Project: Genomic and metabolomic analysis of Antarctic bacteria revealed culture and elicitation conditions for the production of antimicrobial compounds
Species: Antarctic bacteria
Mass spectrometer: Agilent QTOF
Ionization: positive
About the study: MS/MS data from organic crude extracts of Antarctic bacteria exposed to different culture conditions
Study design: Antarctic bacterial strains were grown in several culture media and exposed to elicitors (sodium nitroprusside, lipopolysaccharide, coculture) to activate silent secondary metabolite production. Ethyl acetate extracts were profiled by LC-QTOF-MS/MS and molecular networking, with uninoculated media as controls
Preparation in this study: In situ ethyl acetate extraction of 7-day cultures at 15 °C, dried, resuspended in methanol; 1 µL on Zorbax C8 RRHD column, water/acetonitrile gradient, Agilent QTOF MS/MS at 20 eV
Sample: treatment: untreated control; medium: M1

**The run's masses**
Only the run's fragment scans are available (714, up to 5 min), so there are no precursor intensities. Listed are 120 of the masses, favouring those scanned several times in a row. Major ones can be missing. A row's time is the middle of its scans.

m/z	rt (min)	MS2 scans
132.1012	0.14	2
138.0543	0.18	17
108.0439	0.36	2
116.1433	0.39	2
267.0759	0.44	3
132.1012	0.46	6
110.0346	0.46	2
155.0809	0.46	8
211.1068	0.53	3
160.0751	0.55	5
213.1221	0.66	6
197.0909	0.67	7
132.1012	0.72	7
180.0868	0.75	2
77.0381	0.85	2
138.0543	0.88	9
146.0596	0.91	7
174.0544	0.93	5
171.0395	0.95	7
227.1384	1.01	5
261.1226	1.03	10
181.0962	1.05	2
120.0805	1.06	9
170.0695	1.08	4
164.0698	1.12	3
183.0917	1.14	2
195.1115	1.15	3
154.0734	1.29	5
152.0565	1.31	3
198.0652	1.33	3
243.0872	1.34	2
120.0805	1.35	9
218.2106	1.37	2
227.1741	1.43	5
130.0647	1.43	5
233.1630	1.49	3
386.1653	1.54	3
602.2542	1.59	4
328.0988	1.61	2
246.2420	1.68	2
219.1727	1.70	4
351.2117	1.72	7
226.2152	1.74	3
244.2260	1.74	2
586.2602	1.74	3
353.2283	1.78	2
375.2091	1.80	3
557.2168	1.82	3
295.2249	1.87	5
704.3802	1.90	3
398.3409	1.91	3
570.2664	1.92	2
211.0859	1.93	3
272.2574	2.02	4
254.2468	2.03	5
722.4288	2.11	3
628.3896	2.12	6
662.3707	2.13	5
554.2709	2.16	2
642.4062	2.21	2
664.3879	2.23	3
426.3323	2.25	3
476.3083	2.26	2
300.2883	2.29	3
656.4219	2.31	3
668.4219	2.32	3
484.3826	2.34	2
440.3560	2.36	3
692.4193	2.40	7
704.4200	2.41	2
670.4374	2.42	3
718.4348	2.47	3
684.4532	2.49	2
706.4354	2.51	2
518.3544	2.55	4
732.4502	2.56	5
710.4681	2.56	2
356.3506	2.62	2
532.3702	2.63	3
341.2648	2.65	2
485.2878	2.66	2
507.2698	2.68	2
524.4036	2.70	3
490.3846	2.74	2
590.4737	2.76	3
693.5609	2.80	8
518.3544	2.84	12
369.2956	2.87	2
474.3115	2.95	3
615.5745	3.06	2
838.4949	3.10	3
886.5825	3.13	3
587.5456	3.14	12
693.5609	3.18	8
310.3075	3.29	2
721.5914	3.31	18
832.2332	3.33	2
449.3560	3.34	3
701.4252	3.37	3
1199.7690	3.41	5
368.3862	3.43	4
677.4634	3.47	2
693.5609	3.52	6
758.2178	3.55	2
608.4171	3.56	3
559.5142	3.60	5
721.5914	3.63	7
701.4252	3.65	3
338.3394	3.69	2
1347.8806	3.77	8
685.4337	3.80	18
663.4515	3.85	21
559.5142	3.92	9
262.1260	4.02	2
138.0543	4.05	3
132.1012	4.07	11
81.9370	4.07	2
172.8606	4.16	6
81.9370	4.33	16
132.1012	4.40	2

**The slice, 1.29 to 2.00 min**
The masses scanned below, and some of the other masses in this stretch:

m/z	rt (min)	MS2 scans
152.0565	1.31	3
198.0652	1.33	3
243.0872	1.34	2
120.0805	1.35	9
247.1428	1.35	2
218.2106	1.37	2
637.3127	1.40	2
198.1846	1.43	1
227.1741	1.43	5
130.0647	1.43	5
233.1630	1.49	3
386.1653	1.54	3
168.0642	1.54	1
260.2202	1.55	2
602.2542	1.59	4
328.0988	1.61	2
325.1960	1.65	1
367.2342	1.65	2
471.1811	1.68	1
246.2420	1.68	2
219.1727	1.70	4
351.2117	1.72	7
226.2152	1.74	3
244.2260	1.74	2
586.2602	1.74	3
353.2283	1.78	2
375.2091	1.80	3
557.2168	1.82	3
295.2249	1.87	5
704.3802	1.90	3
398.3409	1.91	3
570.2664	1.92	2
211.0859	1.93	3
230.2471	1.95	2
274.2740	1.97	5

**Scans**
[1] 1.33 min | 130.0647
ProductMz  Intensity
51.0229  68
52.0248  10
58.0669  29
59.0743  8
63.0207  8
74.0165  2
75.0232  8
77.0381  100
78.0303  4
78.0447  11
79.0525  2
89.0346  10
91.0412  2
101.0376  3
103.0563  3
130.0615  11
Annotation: Assigned ions: 77.0381 C6H5+, 51.0229 C4H3+. Composition C9H8N+; not identified further. Confidence 1.00.

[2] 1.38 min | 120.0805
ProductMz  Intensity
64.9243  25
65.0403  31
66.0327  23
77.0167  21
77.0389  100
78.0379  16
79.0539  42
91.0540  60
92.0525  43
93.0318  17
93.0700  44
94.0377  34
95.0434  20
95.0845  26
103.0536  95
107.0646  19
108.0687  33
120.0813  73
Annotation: Assigned ions: 103.0536 C8H7+, 77.0389 C6H5+. Composition C8H10N+; not identified further. Confidence 1.00.

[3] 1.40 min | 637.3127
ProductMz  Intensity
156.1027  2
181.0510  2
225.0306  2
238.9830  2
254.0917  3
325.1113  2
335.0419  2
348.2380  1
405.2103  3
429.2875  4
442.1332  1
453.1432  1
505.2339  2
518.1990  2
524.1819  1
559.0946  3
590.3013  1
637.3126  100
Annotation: Fragments with one fitting formula: 156.1027 C8H14NO2+. No confident formula. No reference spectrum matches.

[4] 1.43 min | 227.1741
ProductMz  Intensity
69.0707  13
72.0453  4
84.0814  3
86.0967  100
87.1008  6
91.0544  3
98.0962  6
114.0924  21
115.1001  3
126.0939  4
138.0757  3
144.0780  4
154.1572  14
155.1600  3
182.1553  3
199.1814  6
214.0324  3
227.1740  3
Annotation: Assigned ions: 199.1814 C11H23N2O+, 154.1572 C10H20N+, 114.0924 C6H12NO+, 98.0962 C6H12N+, 86.0967 C5H12N+, 69.0707 C5H9+. Composition C12H23N2O2+; not identified further. Confidence 1.00.

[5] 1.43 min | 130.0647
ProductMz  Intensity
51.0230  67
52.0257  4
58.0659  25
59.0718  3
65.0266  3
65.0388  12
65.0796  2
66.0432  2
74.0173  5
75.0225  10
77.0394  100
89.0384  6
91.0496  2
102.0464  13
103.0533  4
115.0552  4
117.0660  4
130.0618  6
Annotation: Fragments: 77.0394 C6H5+, 65.0388 C5H5+, 51.0230 C4H3+. Composition C9H8N+; not identified further. Confidence 1.00.

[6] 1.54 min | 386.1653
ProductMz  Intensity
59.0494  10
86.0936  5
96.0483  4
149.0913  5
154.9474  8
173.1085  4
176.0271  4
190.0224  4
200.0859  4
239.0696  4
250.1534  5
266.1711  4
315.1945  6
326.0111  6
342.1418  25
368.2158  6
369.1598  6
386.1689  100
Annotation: Fragments with one fitting formula: 59.0494 C3H7O+. No confident formula. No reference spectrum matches.

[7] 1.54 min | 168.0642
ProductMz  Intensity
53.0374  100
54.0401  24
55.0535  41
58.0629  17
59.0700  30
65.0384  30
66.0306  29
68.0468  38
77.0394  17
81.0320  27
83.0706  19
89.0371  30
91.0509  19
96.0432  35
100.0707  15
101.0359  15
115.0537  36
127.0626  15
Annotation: Peaks explained: 96.0432 C5H6NO+, 89.0371 C7H5+, 55.0535 C4H7+, 53.0374 C4H5+. C8H10NO3+; most likely C8H9NO3 as [M+H]+. No structure assigned. Confidence 0.91.

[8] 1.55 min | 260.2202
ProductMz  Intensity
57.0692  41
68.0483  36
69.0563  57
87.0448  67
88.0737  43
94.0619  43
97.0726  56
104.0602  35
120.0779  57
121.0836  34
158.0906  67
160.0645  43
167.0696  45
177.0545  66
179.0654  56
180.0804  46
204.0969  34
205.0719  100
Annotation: Composition C14H30NO3+; not identified further. This scan alone may not settle the call. Much of the strong signal is not assigned to this ion.

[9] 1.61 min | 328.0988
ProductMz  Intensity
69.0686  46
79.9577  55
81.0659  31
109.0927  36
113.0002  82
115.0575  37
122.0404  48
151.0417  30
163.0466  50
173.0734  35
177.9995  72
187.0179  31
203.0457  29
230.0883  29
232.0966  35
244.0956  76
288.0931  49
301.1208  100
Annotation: Fragments with one fitting formula: 69.0686 C5H9+. No confident formula. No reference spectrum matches.

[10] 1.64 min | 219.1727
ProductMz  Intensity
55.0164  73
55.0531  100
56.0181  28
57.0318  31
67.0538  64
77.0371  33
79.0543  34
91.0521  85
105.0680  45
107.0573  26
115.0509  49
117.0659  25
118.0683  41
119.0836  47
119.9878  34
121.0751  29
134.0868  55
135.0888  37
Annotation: Fragments: 67.0538 C5H7+, 55.0531 C4H7+, 55.0164 C3H3O+. Best ion formula, uncertain: C15H23O+. Much of the strong signal is not assigned to this ion.

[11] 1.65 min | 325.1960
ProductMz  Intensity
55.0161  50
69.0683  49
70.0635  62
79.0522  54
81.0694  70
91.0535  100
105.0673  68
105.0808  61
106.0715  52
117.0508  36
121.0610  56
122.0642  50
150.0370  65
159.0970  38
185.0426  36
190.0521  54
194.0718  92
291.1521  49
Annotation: Fragments with one fitting formula: 70.0635 C4H8N+, 69.0683 C5H9+, 55.0161 C3H3O+. Commonly read as 70.0635 (proline immonium), though other structures fit. No confident formula. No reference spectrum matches.

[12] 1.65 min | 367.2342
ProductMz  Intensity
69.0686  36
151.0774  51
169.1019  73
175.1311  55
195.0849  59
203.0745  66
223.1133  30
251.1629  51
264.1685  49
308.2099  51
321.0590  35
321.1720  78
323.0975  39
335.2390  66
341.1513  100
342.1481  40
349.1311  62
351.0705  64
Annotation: Best ion formula, uncertain: C23H31N2O2+. This scan alone may not settle the call.

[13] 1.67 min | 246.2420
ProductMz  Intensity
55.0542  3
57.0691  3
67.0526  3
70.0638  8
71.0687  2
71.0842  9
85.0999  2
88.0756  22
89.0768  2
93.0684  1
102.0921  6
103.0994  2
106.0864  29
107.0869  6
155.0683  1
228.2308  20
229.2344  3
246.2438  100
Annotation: Peaks explained: 228.2308 C14H30NO+, 106.0864 C4H12NO2+, 88.0756 C4H10NO+, 71.0842 C5H11+. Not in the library, but it fragments like Lauryl diethanolamide (CCCCCCCCCCCC(=O)N(CCO)CCO) offset by -42.0106 = -C2H2O. Ion C14H32NO2+, neutral C14H31NO2. The link is tentative.

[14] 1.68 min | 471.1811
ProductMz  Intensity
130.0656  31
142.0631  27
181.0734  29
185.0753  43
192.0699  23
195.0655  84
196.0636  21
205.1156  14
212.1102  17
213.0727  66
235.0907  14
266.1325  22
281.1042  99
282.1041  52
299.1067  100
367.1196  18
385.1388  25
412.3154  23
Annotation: Likely CC(O)CC(=O)OC(C)CC(=O)OC(C)CC(=O)OC(C)CC(=O)OC(C)CC(=O)O (C20H32O11, [M+Na]+). Confidence 0.73. Likely class: Carboxylic acids and derivatives. This scan alone may not settle the call.
Candidates for C20H32O11 [M+Na]+, with the chance of each: CC(O)CC(=O)OC(C)CC(=O)OC(C)CC(=O)OC(C)CC(=O)OC(C)CC(=O)O 0.73 | not listed 0.27

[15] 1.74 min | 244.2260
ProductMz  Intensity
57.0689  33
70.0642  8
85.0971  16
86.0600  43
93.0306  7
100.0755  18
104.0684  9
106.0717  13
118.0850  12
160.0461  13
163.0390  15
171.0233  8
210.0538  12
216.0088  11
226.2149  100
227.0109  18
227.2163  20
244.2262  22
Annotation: Neutral losses: H2O to 226.2149. Fragments: 226.2149 C14H28NO+, 86.0600 C4H8NO+, 57.0689 C4H9+. C14H30NO2+; most likely C14H29NO2 as [M+H]+. No structure assigned. Confidence 0.80.
Candidates for C14H29NO2 [M+H]+, with the chance of each: 3-dehydrotetradecasphinganine, CCCCCCCCCCCC(=O)C(N)CO 0.10 | CCCCCCC(O)CCCN1CCOCC1 (in silico) 0.04 | not listed 0.86

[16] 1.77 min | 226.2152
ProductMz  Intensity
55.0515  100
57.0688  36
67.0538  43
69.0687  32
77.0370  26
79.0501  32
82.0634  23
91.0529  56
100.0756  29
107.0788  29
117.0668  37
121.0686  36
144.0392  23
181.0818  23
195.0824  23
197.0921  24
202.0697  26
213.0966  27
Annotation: Best ion formula, uncertain: C14H28NO+. Much of the strong signal is not assigned to this ion.

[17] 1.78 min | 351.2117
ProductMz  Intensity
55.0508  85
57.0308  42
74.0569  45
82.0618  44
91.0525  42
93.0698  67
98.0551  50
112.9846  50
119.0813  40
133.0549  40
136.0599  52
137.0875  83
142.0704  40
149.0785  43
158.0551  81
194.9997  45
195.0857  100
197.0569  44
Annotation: Fragments with one fitting formula: 93.0698 C7H9+. No confident formula. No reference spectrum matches.

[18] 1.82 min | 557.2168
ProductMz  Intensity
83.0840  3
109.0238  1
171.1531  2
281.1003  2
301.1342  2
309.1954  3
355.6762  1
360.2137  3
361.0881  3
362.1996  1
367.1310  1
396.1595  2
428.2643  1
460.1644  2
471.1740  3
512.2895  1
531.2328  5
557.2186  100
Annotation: Composition C24H38NaO13+; not identified further. This scan alone may not settle the call.

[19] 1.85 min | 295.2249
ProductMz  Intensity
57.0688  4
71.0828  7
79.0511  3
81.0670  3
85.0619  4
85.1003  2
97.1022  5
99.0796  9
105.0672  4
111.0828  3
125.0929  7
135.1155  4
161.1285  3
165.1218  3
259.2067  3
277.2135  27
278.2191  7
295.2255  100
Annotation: Peaks explained: 277.2135 C18H29O2+, 99.0796 C6H11O+. Composition C18H31O3+; not identified further. Confidence 0.99.

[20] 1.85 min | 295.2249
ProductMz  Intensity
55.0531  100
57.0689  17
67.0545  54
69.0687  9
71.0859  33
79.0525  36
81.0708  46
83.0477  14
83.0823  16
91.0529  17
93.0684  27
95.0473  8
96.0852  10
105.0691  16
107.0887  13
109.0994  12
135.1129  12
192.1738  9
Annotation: Fragments: 93.0684 C7H9+, 81.0708 C6H9+, 79.0525 C6H7+, 71.0859 C5H11+, 67.0545 C5H7+, 55.0531 C4H7+. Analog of 14-(hydroxymethyl)-5,9-dimethyltetracyclo[11.2.1.0,.0,]hexadecan-5-ol (CC1(O)CCCC2(C)C1CCC13CC(CO)C(CCC12)C3); mass difference +1.9793, +O -CH2. Formula C18H30O3, [M+H]+. The link is tentative.

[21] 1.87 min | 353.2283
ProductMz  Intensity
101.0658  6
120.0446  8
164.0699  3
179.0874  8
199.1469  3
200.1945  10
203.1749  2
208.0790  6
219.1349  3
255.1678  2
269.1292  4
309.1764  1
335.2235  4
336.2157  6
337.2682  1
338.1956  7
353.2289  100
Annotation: Best ion formula, uncertain: C18H34NaO5+. This scan alone may not settle the call.

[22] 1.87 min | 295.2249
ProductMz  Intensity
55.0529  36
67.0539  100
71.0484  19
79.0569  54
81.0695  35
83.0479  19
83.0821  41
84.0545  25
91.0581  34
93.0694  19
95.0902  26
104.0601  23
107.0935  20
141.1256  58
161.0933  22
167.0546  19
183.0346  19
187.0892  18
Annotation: Peaks explained: 141.1256 C9H17O+, 67.0539 C5H7+. Composition C18H31O3+; not identified further. Confidence 0.97.

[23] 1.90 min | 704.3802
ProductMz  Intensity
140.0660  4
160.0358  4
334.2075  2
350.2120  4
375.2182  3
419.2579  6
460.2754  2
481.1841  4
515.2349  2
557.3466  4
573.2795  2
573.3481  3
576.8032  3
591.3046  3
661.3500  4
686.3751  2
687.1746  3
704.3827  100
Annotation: Neutral losses: H2O to 686.3751. Formula candidates: C44H51FN3O4+, score 0.88. The first would be C44H50FN3O4 as [M+H]+. Assuming C44H51FN3O4+: peaks explained: 573.2795 C39H38FO3+, 481.1841 C31H26FO4+, 160.0358 C4H6N3O4+. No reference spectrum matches.

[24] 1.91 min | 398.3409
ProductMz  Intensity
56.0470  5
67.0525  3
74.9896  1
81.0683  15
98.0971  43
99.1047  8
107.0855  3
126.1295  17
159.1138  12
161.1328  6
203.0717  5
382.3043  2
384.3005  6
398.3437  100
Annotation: Peaks explained: 161.1328 C12H17+, 98.0971 C6H12N+, 81.0683 C6H9+. Tentatively Solanidine, CC1CCC2C(C)C3C(CC4C5CC=C6CC(O)CCC6(C)C5CCC43C)N2C1 or a related isomer (C27H43NO, [M+H]+). Confidence 0.62. Likely class: Steroids and steroid derivatives.
Candidates for C27H43NO [M+H]+, with the chance of each: Solanidine, CC1CCC2C(C)C3C(CC4C5CC=C6CC(O)CCC6(C)C5CCC43C)N2C1 0.46 | CC1CCC2C(C)C3(C)C4CCC5C(CC=C6CC(O)CCC65C)C4CC3N2C1 0.07 | CC1CCC2C(C)C3CCC4C5CC=C6CC(O)CCC6(C)C5CCC34CN2C1 0.06 | Veralinine, CC1CCC(C(C)C2(C)CCC3C2=CCC2C3CC=C3CC(O)CCC32C)NC1 0.05 | CC1CCC2C(C)C3CCC4C(CC5C4CC=C4CC(O)CCC45C)C3CN2C1 0.04 | not listed 0.32

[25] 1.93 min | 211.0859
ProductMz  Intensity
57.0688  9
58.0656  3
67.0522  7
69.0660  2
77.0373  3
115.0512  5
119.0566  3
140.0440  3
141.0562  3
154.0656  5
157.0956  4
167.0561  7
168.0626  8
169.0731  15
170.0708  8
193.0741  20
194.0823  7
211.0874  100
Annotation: Neutral losses: H2O to 193.0741. Assigned product ions: 193.0741 C13H9N2+, 154.0656 C11H8N+, 77.0373 C6H5+. C13H11N2O+; most likely C13H10N2O as [M+H]+. No structure assigned.

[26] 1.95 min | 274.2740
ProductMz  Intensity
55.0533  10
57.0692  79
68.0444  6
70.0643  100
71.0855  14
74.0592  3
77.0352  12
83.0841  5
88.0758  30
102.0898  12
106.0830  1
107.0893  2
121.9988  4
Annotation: Assigned product ions: 70.0643 C4H8N+, 57.0692 C4H9+. Composition C16H36NO2+; not identified further. Confidence 0.99.
Candidates, with the chance of each: Lauryldiethanolamine, CCCCCCCCCCCCN(CCO)CCO as [M+H]+ 0.33 | 2-[2-ethyldecyl(2-hydroxyethyl)amino]ethanol, CCCCCCCCC(CC)CN(CCO)CCO as [M+H]+ 0.05 | Palmitic acid, CCCCCCCCCCCCCCCC(=O)O as [M+NH4]+ 0.04 | not listed 0.58

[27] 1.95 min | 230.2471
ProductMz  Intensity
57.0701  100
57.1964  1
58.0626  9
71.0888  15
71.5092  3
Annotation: Composition C14H32NO+; not identified further. Confidence 0.97.

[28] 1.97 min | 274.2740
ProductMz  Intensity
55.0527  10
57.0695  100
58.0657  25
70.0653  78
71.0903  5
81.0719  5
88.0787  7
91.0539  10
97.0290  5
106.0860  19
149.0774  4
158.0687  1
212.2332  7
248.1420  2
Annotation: Fragment formulas: 106.0860 C4H12NO2+, 70.0653 C4H8N+, 58.0657 C3H8N+, 57.0695 C4H9+, 55.0527 C4H7+. Composition C16H36NO2+; not identified further. Confidence 0.99.
Candidates, with the chance of each: Lauryldiethanolamine, CCCCCCCCCCCCN(CCO)CCO as [M+H]+ 0.32 | 2-[2-ethyldecyl(2-hydroxyethyl)amino]ethanol, CCCCCCCCC(CC)CN(CCO)CCO as [M+H]+ 0.05 | Palmitic acid, CCCCCCCCCCCCCCCC(=O)O as [M+NH4]+ 0.04 | not listed 0.59

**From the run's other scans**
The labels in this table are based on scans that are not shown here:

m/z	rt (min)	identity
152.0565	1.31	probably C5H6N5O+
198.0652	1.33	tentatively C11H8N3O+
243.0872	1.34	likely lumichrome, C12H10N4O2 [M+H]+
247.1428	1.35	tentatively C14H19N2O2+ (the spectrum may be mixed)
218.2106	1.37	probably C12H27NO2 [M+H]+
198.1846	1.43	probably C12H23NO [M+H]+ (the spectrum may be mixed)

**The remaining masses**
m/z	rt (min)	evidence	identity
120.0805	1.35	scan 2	C8H10N+
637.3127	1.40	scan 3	unlabelled
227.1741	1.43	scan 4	C12H23N2O2+
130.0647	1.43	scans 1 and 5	C9H8N+
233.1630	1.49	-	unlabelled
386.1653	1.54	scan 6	unlabelled
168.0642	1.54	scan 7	probably C8H9NO3 [M+H]+
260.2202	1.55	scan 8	probably C14H30NO3+ (the spectrum may be mixed)
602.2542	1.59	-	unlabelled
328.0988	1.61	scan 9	unlabelled
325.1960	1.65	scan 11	unlabelled
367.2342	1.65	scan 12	tentatively C23H31N2O2+
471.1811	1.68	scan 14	likely CC(O)CC(=O)OC(C)CC(=O)OC(C)CC(=O)OC(C)CC(=O)OC(C)CC(=O)O, C20H32O11 [M+Na]+
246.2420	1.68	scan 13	C14H32NO2+
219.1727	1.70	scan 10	tentatively C15H23O+ (the spectrum may be mixed)
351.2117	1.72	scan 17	unlabelled
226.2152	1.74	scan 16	tentatively C14H28NO+ (the spectrum may be mixed)
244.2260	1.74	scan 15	probably C14H29NO2 [M+H]+
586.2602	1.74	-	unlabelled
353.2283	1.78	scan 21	tentatively C18H34NaO5+
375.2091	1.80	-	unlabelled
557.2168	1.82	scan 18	probably C24H38NaO13+
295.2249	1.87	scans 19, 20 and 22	probably C18H30O3 [M+H]+
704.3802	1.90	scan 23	unlabelled
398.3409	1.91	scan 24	tentatively Solanidine or an isomer, C27H43NO [M+H]+
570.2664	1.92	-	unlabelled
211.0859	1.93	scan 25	probably C13H10N2O [M+H]+
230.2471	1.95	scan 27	C14H32NO+
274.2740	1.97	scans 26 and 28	C16H36NO2+